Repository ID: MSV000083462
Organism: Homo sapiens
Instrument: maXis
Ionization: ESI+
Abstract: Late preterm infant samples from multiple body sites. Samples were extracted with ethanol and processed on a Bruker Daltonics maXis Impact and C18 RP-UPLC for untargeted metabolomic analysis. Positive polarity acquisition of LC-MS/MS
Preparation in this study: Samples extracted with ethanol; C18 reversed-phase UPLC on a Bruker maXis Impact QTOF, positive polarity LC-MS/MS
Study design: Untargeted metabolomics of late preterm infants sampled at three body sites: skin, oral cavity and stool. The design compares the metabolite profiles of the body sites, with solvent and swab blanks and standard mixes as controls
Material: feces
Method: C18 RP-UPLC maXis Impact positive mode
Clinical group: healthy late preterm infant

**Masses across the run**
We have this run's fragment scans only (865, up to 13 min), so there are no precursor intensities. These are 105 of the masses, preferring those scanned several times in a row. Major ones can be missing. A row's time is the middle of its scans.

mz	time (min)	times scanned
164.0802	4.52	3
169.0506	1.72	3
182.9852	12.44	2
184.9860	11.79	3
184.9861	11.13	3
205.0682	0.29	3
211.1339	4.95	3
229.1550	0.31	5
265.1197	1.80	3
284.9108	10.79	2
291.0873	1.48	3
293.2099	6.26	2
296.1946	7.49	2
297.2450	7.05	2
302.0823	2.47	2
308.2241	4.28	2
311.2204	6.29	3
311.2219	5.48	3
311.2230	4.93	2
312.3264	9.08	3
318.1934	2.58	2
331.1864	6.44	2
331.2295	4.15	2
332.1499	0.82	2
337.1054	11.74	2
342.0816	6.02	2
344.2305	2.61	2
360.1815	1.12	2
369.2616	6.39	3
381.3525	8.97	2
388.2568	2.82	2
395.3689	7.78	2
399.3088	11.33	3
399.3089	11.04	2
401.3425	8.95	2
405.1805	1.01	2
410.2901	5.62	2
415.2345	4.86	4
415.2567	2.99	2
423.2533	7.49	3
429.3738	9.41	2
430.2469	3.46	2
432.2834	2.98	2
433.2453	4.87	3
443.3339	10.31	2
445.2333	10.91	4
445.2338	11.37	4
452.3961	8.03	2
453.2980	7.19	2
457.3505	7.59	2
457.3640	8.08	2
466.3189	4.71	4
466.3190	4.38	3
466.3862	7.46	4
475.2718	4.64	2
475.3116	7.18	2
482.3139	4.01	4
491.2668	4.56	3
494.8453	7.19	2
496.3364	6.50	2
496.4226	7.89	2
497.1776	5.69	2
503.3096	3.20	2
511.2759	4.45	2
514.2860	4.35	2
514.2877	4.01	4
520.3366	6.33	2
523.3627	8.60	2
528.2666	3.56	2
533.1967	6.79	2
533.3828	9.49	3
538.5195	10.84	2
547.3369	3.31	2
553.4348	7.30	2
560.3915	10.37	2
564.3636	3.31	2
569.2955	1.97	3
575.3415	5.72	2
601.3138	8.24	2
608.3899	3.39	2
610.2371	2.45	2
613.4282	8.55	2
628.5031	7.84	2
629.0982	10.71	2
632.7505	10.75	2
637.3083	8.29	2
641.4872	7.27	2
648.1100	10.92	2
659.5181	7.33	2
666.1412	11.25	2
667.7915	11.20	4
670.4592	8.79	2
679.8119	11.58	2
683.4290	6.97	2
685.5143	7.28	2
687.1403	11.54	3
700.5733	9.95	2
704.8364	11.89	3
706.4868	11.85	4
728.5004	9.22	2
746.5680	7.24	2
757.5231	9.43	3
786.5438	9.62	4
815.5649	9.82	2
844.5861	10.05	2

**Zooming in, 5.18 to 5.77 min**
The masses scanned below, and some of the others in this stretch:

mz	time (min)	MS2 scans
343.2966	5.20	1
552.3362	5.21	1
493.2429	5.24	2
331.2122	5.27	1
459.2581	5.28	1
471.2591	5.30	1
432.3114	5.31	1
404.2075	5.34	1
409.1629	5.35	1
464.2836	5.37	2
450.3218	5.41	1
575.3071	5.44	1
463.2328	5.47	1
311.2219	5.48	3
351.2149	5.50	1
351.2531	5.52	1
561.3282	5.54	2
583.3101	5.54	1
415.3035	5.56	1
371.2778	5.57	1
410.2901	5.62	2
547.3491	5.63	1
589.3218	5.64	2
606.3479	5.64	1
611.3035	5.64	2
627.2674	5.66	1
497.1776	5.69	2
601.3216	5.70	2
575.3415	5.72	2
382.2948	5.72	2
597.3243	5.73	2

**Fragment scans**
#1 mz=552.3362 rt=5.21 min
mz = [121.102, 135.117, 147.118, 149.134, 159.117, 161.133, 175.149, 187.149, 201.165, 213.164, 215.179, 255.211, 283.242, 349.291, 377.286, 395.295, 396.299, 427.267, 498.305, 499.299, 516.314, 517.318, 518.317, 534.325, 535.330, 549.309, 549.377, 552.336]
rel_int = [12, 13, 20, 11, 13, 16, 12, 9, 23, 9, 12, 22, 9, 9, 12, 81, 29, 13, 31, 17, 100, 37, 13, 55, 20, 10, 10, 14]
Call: Ion formula probably C30H50NO6S+. This scan alone may not settle the call. Estimated probability 0.85.
Assigned peaks: 121.102 C9H13+; 135.117 C10H15+; 147.118 C11H15+; 149.134 C11H17+; 159.117 C12H15+; 161.133 C12H17+; 175.149 C13H19+; 187.149 C14H19+; 201.165 C15H21+; 213.164 C16H21+; 215.179 C16H23+; 255.211 C19H27+; 283.242 C21H31+; 395.295 C27H39O2+; 427.267 C27H39O2S+; 498.305 C30H44NO3S+ loss of 3 H2O; 516.314 C30H46NO4S+ loss of 2 H2O; 534.325 C30H48NO5S+ loss of H2O; 552.336 C30H50NO6S+ (precursor)

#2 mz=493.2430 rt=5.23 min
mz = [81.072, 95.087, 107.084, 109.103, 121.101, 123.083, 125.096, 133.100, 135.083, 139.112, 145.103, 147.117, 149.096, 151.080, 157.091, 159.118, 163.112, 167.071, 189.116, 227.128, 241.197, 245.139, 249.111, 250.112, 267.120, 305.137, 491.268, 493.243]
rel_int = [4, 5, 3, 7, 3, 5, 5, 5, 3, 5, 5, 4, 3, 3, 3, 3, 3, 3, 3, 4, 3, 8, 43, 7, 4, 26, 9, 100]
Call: Ion formula probably C24H38NaO9+. This scan alone may not settle the call. Estimated probability 0.70.
Assigned peaks: 81.072 C6H9+; 95.087 C7H11+; 109.103 C8H13+; 123.083 C8H11O+; 125.096 C8H13O+; 135.083 C9H11O+; 139.112 C9H15O+; 145.103 C11H13+; 159.118 C12H15+; 189.116 C9H17O4+; 241.197 C18H25+; 493.243 C24H38NaO9+ (precursor)

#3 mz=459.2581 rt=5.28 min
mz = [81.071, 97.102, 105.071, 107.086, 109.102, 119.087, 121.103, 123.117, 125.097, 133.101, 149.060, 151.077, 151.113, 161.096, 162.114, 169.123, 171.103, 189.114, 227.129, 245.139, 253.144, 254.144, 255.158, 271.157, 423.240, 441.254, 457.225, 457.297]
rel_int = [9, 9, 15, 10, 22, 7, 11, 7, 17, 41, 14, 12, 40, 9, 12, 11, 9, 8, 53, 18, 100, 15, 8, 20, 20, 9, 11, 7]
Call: Ion formula C23H39O9+; adduct and structure open. Estimated probability 0.96.
Assigned peaks: 81.071 C6H9+; 97.102 C7H13+; 105.071 C8H9+; 107.086 C8H11+; 109.102 C8H13+; 119.087 C9H11+; 121.103 C9H13+; 123.117 C9H15+; 125.097 C8H13O+; 133.101 C10H13+; 149.060 C9H9O2+; 151.077 C9H11O2+; 151.113 C10H15O+; 161.096 C11H13O+; 169.123 C10H17O2+; 171.103 C9H15O3+; 189.114 C9H17O4+; 227.129 C12H19O4+; 245.139 C12H21O5+; 253.144 C14H21O4+; 255.158 C14H23O4+; 271.157 C14H23O5+; 423.240 C23H35O7+ loss of 2 H2O; 441.254 C23H37O8+ loss of H2O

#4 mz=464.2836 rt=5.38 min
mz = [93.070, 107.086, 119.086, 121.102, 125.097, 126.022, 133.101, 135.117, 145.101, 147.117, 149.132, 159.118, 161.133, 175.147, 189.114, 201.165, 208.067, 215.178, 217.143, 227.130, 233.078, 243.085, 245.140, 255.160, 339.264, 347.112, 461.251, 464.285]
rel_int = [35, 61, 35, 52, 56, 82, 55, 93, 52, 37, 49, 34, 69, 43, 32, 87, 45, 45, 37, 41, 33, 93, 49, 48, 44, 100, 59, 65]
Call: Ion formula probably C26H42NO4S+. Estimated probability 0.70. Class: Steroids and steroid derivatives.
Assigned peaks: 93.070 C7H9+; 107.086 C8H11+; 119.086 C9H11+; 121.102 C9H13+; 125.097 C8H13O+; 126.022 C2H8NO3S+; 133.101 C10H13+; 135.117 C10H15+; 145.101 C11H13+; 147.117 C11H15+; 149.132 C11H17+; 159.118 C12H15+; 161.133 C12H17+; 189.114 C9H17O4+; 201.165 C15H21+; 208.067 C7H14NO4S+; 215.178 C16H23+; 217.143 C11H21O4+; 227.130 C12H19O4+; 243.085 C15H15OS+; 245.140 C16H21S+; 255.160 C14H23O4+; 464.285 C26H42NO4S+ (precursor)

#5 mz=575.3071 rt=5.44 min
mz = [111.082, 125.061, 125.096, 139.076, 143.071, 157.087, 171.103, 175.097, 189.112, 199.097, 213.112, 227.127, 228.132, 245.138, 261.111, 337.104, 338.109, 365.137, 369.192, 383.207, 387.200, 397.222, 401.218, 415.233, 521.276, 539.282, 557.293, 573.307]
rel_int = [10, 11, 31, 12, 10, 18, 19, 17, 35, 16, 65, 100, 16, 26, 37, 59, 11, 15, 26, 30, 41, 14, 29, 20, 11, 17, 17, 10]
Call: Ion formula probably C28H47O12+.
Assigned peaks: 111.082 C7H11O+; 125.061 C7H9O2+; 125.096 C8H13O+; 139.076 C8H11O2+; 143.071 C7H11O3+; 157.087 C8H13O3+; 171.103 C9H15O3+; 175.097 C8H15O4+; 189.112 C9H17O4+; 199.097 C10H15O4+; 213.112 C11H17O4+; 227.127 C12H19O4+; 245.138 C12H21O5+; 261.111 C15H17O4+; 369.192 C19H29O7+; 383.207 C20H31O7+; 387.200 C19H31O8+; 397.222 C21H33O7+; 401.218 C20H33O8+; 415.233 C21H35O8+; 521.276 C28H41O9+ loss of 3 H2O; 539.282 C28H43O10+ loss of 2 H2O; 557.293 C28H45O11+ loss of H2O

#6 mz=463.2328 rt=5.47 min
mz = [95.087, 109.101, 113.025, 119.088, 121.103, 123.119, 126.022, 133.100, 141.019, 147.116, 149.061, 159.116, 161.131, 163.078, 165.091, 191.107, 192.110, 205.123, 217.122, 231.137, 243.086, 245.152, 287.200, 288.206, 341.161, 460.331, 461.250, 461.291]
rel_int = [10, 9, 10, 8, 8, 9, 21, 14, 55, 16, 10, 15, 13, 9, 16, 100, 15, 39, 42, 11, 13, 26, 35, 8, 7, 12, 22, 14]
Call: Ion formula probably C25H35O8+. Estimated probability 0.70.
Assigned peaks: 95.087 C7H11+; 109.101 C8H13+; 113.025 C5H5O3+; 119.088 C9H11+; 121.103 C9H13+; 123.119 C9H15+; 133.100 C10H13+; 141.019 C6H5O4+; 149.061 C9H9O2+; 159.116 C12H15+; 163.078 C10H11O2+; 165.091 C10H13O2+; 191.107 C12H15O2+; 205.123 C13H17O2+; 217.122 C14H17O2+; 231.137 C15H19O2+; 243.086 C11H15O6+; 287.200 C19H27O2+; 341.161 C17H25O7+

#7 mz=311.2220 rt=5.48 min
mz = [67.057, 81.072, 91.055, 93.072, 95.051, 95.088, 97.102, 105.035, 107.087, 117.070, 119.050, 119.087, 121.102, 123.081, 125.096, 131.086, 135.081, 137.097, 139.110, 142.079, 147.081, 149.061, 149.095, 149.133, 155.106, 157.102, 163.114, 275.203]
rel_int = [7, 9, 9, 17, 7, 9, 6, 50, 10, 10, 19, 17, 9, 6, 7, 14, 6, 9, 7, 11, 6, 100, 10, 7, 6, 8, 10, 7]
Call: Ion formula C18H31O4+; adduct and structure open. This scan alone may not settle the call. Estimated probability 0.97.
Assigned peaks: 81.072 C6H9+; 91.055 C7H7+; 93.072 C7H9+; 95.051 C6H7O+; 97.102 C7H13+; 105.035 C7H5O+; 107.087 C8H11+; 117.070 C9H9+; 119.050 C8H7O+; 119.087 C9H11+; 121.102 C9H13+; 123.081 C8H11O+; 125.096 C8H13O+; 131.086 C10H11+; 135.081 C9H11O+; 137.097 C9H13O+; 147.081 C10H11O+; 149.061 C9H9O2+; 149.095 C10H13O+; 149.133 C11H17+; 157.102 C12H13+; 163.114 C11H15O+; 275.203 C18H27O2+ loss of 2 H2O

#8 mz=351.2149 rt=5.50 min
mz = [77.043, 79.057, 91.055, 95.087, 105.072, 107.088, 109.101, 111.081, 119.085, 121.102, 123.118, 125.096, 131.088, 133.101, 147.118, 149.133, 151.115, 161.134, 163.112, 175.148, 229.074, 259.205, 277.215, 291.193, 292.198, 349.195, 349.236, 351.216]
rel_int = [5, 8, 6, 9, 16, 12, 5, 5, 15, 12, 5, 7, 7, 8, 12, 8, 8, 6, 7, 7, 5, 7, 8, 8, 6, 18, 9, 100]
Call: C20H31O5+; most likely C20H30O5 as [M+H]+. No structure assigned. This scan alone may not settle the call. Estimated probability 0.72.
Assigned peaks: 91.055 C7H7+; 95.087 C7H11+; 105.072 C8H9+; 107.088 C8H11+; 109.101 C8H13+; 111.081 C7H11O+; 119.085 C9H11+; 121.102 C9H13+; 123.118 C9H15+; 125.096 C8H13O+; 131.088 C10H11+; 133.101 C10H13+; 147.118 C11H15+; 149.133 C11H17+; 161.134 C12H17+; 163.112 C11H15O+; 175.148 C13H19+; 259.205 C18H27O+ loss of C2H4O4; 277.215 C18H29O2+ loss of C2H2O3; 351.216 C20H31O5+ (precursor)

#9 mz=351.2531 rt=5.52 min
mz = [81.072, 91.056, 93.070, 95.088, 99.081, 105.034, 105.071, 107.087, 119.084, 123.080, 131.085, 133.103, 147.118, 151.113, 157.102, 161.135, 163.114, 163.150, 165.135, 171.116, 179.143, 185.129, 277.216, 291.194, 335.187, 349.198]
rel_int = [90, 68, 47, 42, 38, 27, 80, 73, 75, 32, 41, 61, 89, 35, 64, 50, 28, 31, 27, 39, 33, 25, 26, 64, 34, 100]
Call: Ion formula probably C21H35O4+. Estimated probability 0.65.
Assigned peaks: 81.072 C6H9+; 91.056 C7H7+; 93.070 C7H9+; 95.088 C7H11+; 99.081 C6H11O+; 105.034 C7H5O+; 105.071 C8H9+; 107.087 C8H11+; 119.084 C9H11+; 123.080 C8H11O+; 131.085 C10H11+; 133.103 C10H13+; 147.118 C11H15+; 151.113 C10H15O+; 157.102 C12H13+; 161.135 C12H17+; 163.114 C11H15O+; 163.150 C12H19+; 179.143 C12H19O+; 277.216 C18H29O2+ loss of C3H6O2

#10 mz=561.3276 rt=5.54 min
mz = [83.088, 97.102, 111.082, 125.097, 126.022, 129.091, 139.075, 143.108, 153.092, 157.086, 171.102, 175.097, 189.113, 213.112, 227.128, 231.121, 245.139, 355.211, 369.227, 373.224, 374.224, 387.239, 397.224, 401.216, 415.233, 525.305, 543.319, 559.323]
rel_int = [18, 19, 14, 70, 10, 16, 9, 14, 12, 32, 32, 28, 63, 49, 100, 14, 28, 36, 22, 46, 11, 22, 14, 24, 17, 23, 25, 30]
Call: Ion formula probably C28H49O11+.
Assigned peaks: 83.088 C6H11+; 97.102 C7H13+; 111.082 C7H11O+; 125.097 C8H13O+; 129.091 C7H13O2+; 139.075 C8H11O2+; 143.108 C8H15O2+; 153.092 C9H13O2+; 157.086 C8H13O3+; 171.102 C9H15O3+; 175.097 C8H15O4+; 189.113 C9H17O4+; 213.112 C11H17O4+; 227.128 C12H19O4+; 231.121 C18H15+; 245.139 C12H21O5+; 355.211 C19H31O6+; 369.227 C20H33O6+; 373.224 C19H33O7+; 387.239 C20H35O7+; 397.224 C21H33O7+; 401.216 C20H33O8+; 415.233 C21H35O8+; 525.305 C28H45O9+ loss of 2 H2O; 543.319 C28H47O10+ loss of H2O

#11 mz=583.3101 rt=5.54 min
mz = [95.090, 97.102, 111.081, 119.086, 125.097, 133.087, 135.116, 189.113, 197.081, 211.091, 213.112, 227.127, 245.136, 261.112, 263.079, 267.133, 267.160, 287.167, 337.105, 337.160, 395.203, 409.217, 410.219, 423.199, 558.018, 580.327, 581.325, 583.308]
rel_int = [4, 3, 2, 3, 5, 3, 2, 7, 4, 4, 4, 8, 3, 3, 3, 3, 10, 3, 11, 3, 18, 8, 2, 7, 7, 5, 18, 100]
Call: C28H48NaO11+; most likely C28H48O11 as [M+Na]+. No structure assigned. This scan alone may not settle the call. Estimated probability 0.72.
Assigned peaks: 97.102 C7H13+; 125.097 C8H13O+; 133.087 C6H13O3+; 189.113 C9H17O4+; 263.079 C10H15O8+; 395.203 C19H32NaO7+; 423.199 C20H32NaO8+; 583.308 C28H48NaO11+ (precursor)

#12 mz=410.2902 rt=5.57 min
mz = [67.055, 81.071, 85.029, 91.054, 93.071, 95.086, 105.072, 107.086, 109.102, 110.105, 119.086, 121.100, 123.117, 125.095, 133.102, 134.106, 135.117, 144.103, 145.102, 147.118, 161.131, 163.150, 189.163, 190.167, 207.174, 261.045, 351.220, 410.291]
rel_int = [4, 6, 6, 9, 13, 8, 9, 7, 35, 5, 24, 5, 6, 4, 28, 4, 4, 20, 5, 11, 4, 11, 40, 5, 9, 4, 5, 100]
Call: C23H40NO5+; most likely C23H39NO5 as [M+H]+. No structure assigned. Estimated probability 0.82.
Assigned peaks: 67.055 C5H7+; 81.071 C6H9+; 85.029 C4H5O2+; 91.054 C7H7+; 93.071 C7H9+; 95.086 C7H11+; 105.072 C8H9+; 107.086 C8H11+; 109.102 C8H13+; 119.086 C9H11+; 123.117 C9H15+; 125.095 C8H13O+; 133.102 C10H13+; 135.117 C10H15+; 144.103 C7H14NO2+; 145.102 C11H13+; 147.118 C11H15+; 163.150 C12H19+; 189.163 C14H21+; 207.174 C14H23O+; 351.220 C20H31O5+ loss of C3H9N; 410.291 C23H40NO5+ (precursor)

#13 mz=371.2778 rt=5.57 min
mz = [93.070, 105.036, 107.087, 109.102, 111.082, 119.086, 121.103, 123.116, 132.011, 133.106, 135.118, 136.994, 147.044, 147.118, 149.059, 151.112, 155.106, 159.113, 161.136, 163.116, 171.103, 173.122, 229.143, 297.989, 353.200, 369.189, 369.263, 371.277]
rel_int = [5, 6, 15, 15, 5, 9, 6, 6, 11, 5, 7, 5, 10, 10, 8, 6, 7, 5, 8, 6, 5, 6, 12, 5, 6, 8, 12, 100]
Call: Ion formula probably C21H39O5+. This scan alone may not settle the call. Estimated probability 0.85.
Assigned peaks: 93.070 C7H9+; 107.087 C8H11+; 109.102 C8H13+; 111.082 C7H11O+; 119.086 C9H11+; 121.103 C9H13+; 123.116 C9H15+; 135.118 C10H15+; 147.044 C9H7O2+; 147.118 C11H15+; 149.059 C9H9O2+; 151.112 C10H15O+; 155.106 C9H15O2+; 171.103 C9H15O3+; 229.143 C12H21O4+

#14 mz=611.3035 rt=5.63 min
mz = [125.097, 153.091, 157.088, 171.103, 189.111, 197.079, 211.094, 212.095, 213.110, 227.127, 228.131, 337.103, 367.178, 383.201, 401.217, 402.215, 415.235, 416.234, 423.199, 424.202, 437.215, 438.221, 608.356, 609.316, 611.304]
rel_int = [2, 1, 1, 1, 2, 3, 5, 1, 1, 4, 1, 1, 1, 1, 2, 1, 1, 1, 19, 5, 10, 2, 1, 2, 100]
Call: Ion formula probably C29H48NaO12+.
Assigned peaks: 125.097 C8H13O+; 189.111 C9H17O4+; 197.079 C8H14NaO4+; 211.094 C9H16NaO4+; 213.110 C9H18NaO4+; 423.199 C20H32NaO8+; 611.304 C29H48NaO12+ (precursor)

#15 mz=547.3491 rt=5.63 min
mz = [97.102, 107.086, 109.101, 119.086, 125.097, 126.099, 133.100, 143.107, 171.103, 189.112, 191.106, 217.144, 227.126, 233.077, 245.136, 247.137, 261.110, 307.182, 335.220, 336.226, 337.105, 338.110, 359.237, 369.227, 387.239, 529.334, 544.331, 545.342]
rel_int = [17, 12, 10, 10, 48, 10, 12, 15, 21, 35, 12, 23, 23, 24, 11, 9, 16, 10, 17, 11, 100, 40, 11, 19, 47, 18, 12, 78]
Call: Ion formula probably C28H51O10+. This scan alone may not settle the call.

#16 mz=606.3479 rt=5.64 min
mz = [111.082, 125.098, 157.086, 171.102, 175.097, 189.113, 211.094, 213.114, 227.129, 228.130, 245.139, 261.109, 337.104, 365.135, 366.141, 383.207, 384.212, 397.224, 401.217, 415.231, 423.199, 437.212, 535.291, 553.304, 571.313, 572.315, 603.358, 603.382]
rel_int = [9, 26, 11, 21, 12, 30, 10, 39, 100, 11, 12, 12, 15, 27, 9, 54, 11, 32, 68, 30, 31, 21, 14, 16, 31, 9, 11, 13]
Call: Ion formula C29H52NO12+; adduct and structure open. Estimated probability 0.93. Class: Glycerolipids. This scan alone may not settle the call.
Assigned peaks: 111.082 C7H11O+; 125.098 C8H13O+; 157.086 C8H13O3+; 171.102 C9H15O3+; 175.097 C8H15O4+; 189.113 C9H17O4+; 213.114 C11H17O4+; 227.129 C12H19O4+; 245.139 C12H21O5+; 383.207 C20H31O7+; 397.224 C21H33O7+; 401.217 C20H33O8+; 415.231 C21H35O8+; 535.291 C29H43O9+; 553.304 C29H45O10+ loss of 2 H2O + NH3; 571.313 C29H47O11+ loss of H2O + NH3

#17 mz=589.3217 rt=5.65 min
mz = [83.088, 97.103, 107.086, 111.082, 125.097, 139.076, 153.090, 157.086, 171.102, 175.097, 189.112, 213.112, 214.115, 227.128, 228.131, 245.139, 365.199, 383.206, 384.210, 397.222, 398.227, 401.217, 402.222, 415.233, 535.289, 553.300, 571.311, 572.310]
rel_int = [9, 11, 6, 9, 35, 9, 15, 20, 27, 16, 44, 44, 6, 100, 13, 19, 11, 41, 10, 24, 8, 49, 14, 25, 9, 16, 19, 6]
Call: Ion formula probably C29H49O12+.
Assigned peaks: 83.088 C6H11+; 97.103 C7H13+; 107.086 C8H11+; 111.082 C7H11O+; 125.097 C8H13O+; 139.076 C8H11O2+; 153.090 C9H13O2+; 157.086 C8H13O3+; 171.102 C9H15O3+; 175.097 C8H15O4+; 189.112 C9H17O4+; 213.112 C11H17O4+; 227.128 C12H19O4+; 245.139 C12H21O5+; 365.199 C20H29O6+; 383.206 C20H31O7+; 397.222 C21H33O7+; 401.217 C20H33O8+; 415.233 C21H35O8+; 535.289 C29H43O9+ loss of 3 H2O; 553.300 C29H45O10+ loss of 2 H2O; 571.311 C29H47O11+ loss of H2O

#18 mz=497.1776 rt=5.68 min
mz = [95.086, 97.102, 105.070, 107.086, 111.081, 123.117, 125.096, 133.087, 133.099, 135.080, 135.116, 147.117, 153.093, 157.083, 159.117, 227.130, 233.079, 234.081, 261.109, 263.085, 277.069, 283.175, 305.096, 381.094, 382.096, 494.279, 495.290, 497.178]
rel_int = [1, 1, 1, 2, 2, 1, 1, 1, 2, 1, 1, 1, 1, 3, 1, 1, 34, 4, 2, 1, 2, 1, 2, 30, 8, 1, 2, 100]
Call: C25H30NaO9+; most likely C25H30O9 as [M+Na]+. No structure assigned. Estimated probability 0.89. Class: Benzene and substituted derivatives.
Assigned peaks: 107.086 C8H11+; 111.081 C7H11O+; 147.117 C11H15+; 157.083 C6H14NaO3+; 233.079 C11H14NaO4+; 261.109 C13H18NaO4+; 277.069 C12H14NaO6+; 381.094 C19H18NaO7+; 497.178 C25H30NaO9+ (precursor)

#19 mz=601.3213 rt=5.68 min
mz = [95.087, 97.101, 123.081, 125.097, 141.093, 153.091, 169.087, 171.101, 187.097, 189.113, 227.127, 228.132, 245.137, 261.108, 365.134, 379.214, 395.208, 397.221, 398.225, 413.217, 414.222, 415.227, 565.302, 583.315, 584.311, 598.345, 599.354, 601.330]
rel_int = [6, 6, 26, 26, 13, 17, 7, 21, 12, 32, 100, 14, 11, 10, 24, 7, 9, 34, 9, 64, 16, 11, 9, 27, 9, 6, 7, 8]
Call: C30H49O12+; most likely C30H48O12 as [M+H]+. No structure assigned. Estimated probability 0.71.
Assigned peaks: 95.087 C7H11+; 97.101 C7H13+; 123.081 C8H11O+; 125.097 C8H13O+; 141.093 C8H13O2+; 153.091 C9H13O2+; 169.087 C9H13O3+; 171.101 C9H15O3+; 187.097 C9H15O4+; 189.113 C9H17O4+; 227.127 C12H19O4+; 245.137 C12H21O5+; 379.214 C21H31O6+; 395.208 C21H31O7+; 397.221 C21H33O7+; 413.217 C21H33O8+; 565.302 C30H45O10+ loss of 2 H2O; 583.315 C30H47O11+ loss of H2O; 601.330 C30H49O12+ (precursor)

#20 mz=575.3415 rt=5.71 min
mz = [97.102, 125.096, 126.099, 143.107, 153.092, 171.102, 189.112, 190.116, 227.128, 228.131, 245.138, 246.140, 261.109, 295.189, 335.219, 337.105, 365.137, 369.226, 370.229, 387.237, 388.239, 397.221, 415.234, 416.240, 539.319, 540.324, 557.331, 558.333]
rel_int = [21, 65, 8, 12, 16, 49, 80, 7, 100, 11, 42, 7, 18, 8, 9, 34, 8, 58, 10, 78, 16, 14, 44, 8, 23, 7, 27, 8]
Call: Ion formula probably C29H51O11+.
Assigned peaks: 97.102 C7H13+; 125.096 C8H13O+; 143.107 C8H15O2+; 153.092 C9H13O2+; 171.102 C9H15O3+; 189.112 C9H17O4+; 227.128 C12H19O4+; 245.138 C12H21O5+; 369.226 C20H33O6+; 387.237 C20H35O7+; 397.221 C21H33O7+; 415.234 C21H35O8+; 539.319 C29H47O9+ loss of 2 H2O; 557.331 C29H49O10+ loss of H2O

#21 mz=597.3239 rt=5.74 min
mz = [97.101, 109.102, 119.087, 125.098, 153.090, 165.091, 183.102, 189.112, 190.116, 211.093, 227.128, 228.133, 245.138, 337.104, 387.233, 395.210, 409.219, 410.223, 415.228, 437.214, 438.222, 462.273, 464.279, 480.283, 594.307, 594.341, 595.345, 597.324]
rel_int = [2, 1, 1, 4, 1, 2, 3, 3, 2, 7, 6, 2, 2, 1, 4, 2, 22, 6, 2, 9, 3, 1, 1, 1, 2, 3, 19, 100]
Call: Ion formula probably C29H50NaO11+.
Assigned peaks: 97.101 C7H13+; 109.102 C8H13+; 119.087 C9H11+; 125.098 C8H13O+; 189.112 C9H17O4+; 211.093 C9H16NaO4+; 409.219 C20H34NaO7+; 437.214 C21H34NaO8+; 597.324 C29H50NaO11+ (precursor)

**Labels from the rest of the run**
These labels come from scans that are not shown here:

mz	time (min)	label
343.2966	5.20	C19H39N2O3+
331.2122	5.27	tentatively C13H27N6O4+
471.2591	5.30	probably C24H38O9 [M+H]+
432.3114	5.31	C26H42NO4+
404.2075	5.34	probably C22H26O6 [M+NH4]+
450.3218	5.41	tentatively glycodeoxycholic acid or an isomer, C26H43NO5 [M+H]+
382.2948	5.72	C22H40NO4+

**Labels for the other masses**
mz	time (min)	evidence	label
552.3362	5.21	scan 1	tentatively C30H50NO6S+
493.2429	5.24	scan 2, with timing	probably [M+Na]+ of the molecule that gives 471.2591 (C24H38O9)
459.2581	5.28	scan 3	C23H39O9+
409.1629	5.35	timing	probably [M+Na]+ of the molecule that gives 404.2075 (C22H26O6)
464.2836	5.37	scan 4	tentatively C26H42NO4S+
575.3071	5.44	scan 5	tentatively C28H47O12+
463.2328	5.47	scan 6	tentatively C25H35O8+
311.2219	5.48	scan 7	probably C18H31O4+
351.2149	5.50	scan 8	probably C20H30O5 [M+H]+
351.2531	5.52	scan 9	tentatively C21H35O4+
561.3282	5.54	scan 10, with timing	probably [M+H]+ of the molecule that gives 583.3101 (C28H48O11)
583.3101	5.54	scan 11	probably C28H48O11 [M+Na]+
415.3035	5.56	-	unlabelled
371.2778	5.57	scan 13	tentatively C21H39O5+
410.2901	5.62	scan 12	probably C23H39NO5 [M+H]+
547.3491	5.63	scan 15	tentatively C28H51O10+
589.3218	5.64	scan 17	tentatively C29H49O12+
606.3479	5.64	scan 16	probably C29H52NO12+
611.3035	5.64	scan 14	tentatively C29H48NaO12+
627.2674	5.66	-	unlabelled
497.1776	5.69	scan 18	probably C25H30O9 [M+Na]+
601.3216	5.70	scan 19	probably C30H48O12 [M+H]+
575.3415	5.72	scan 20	tentatively C29H51O11+
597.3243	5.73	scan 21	tentatively C29H50NaO11+

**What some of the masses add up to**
- At 5.30 min, 2 masses probably come from one molecule, C24H38O9: 471.2591 [M+H]+ and 493.2429 [M+Na]+.
- At 5.34 min, 2 masses probably come from one molecule, C22H26O6: 404.2075 [M+NH4]+ and 409.1629 [M+Na]+.
- At 5.54 min, 2 masses probably come from one molecule, C28H48O11: 583.3101 [M+Na]+ and 561.3282 [M+H]+.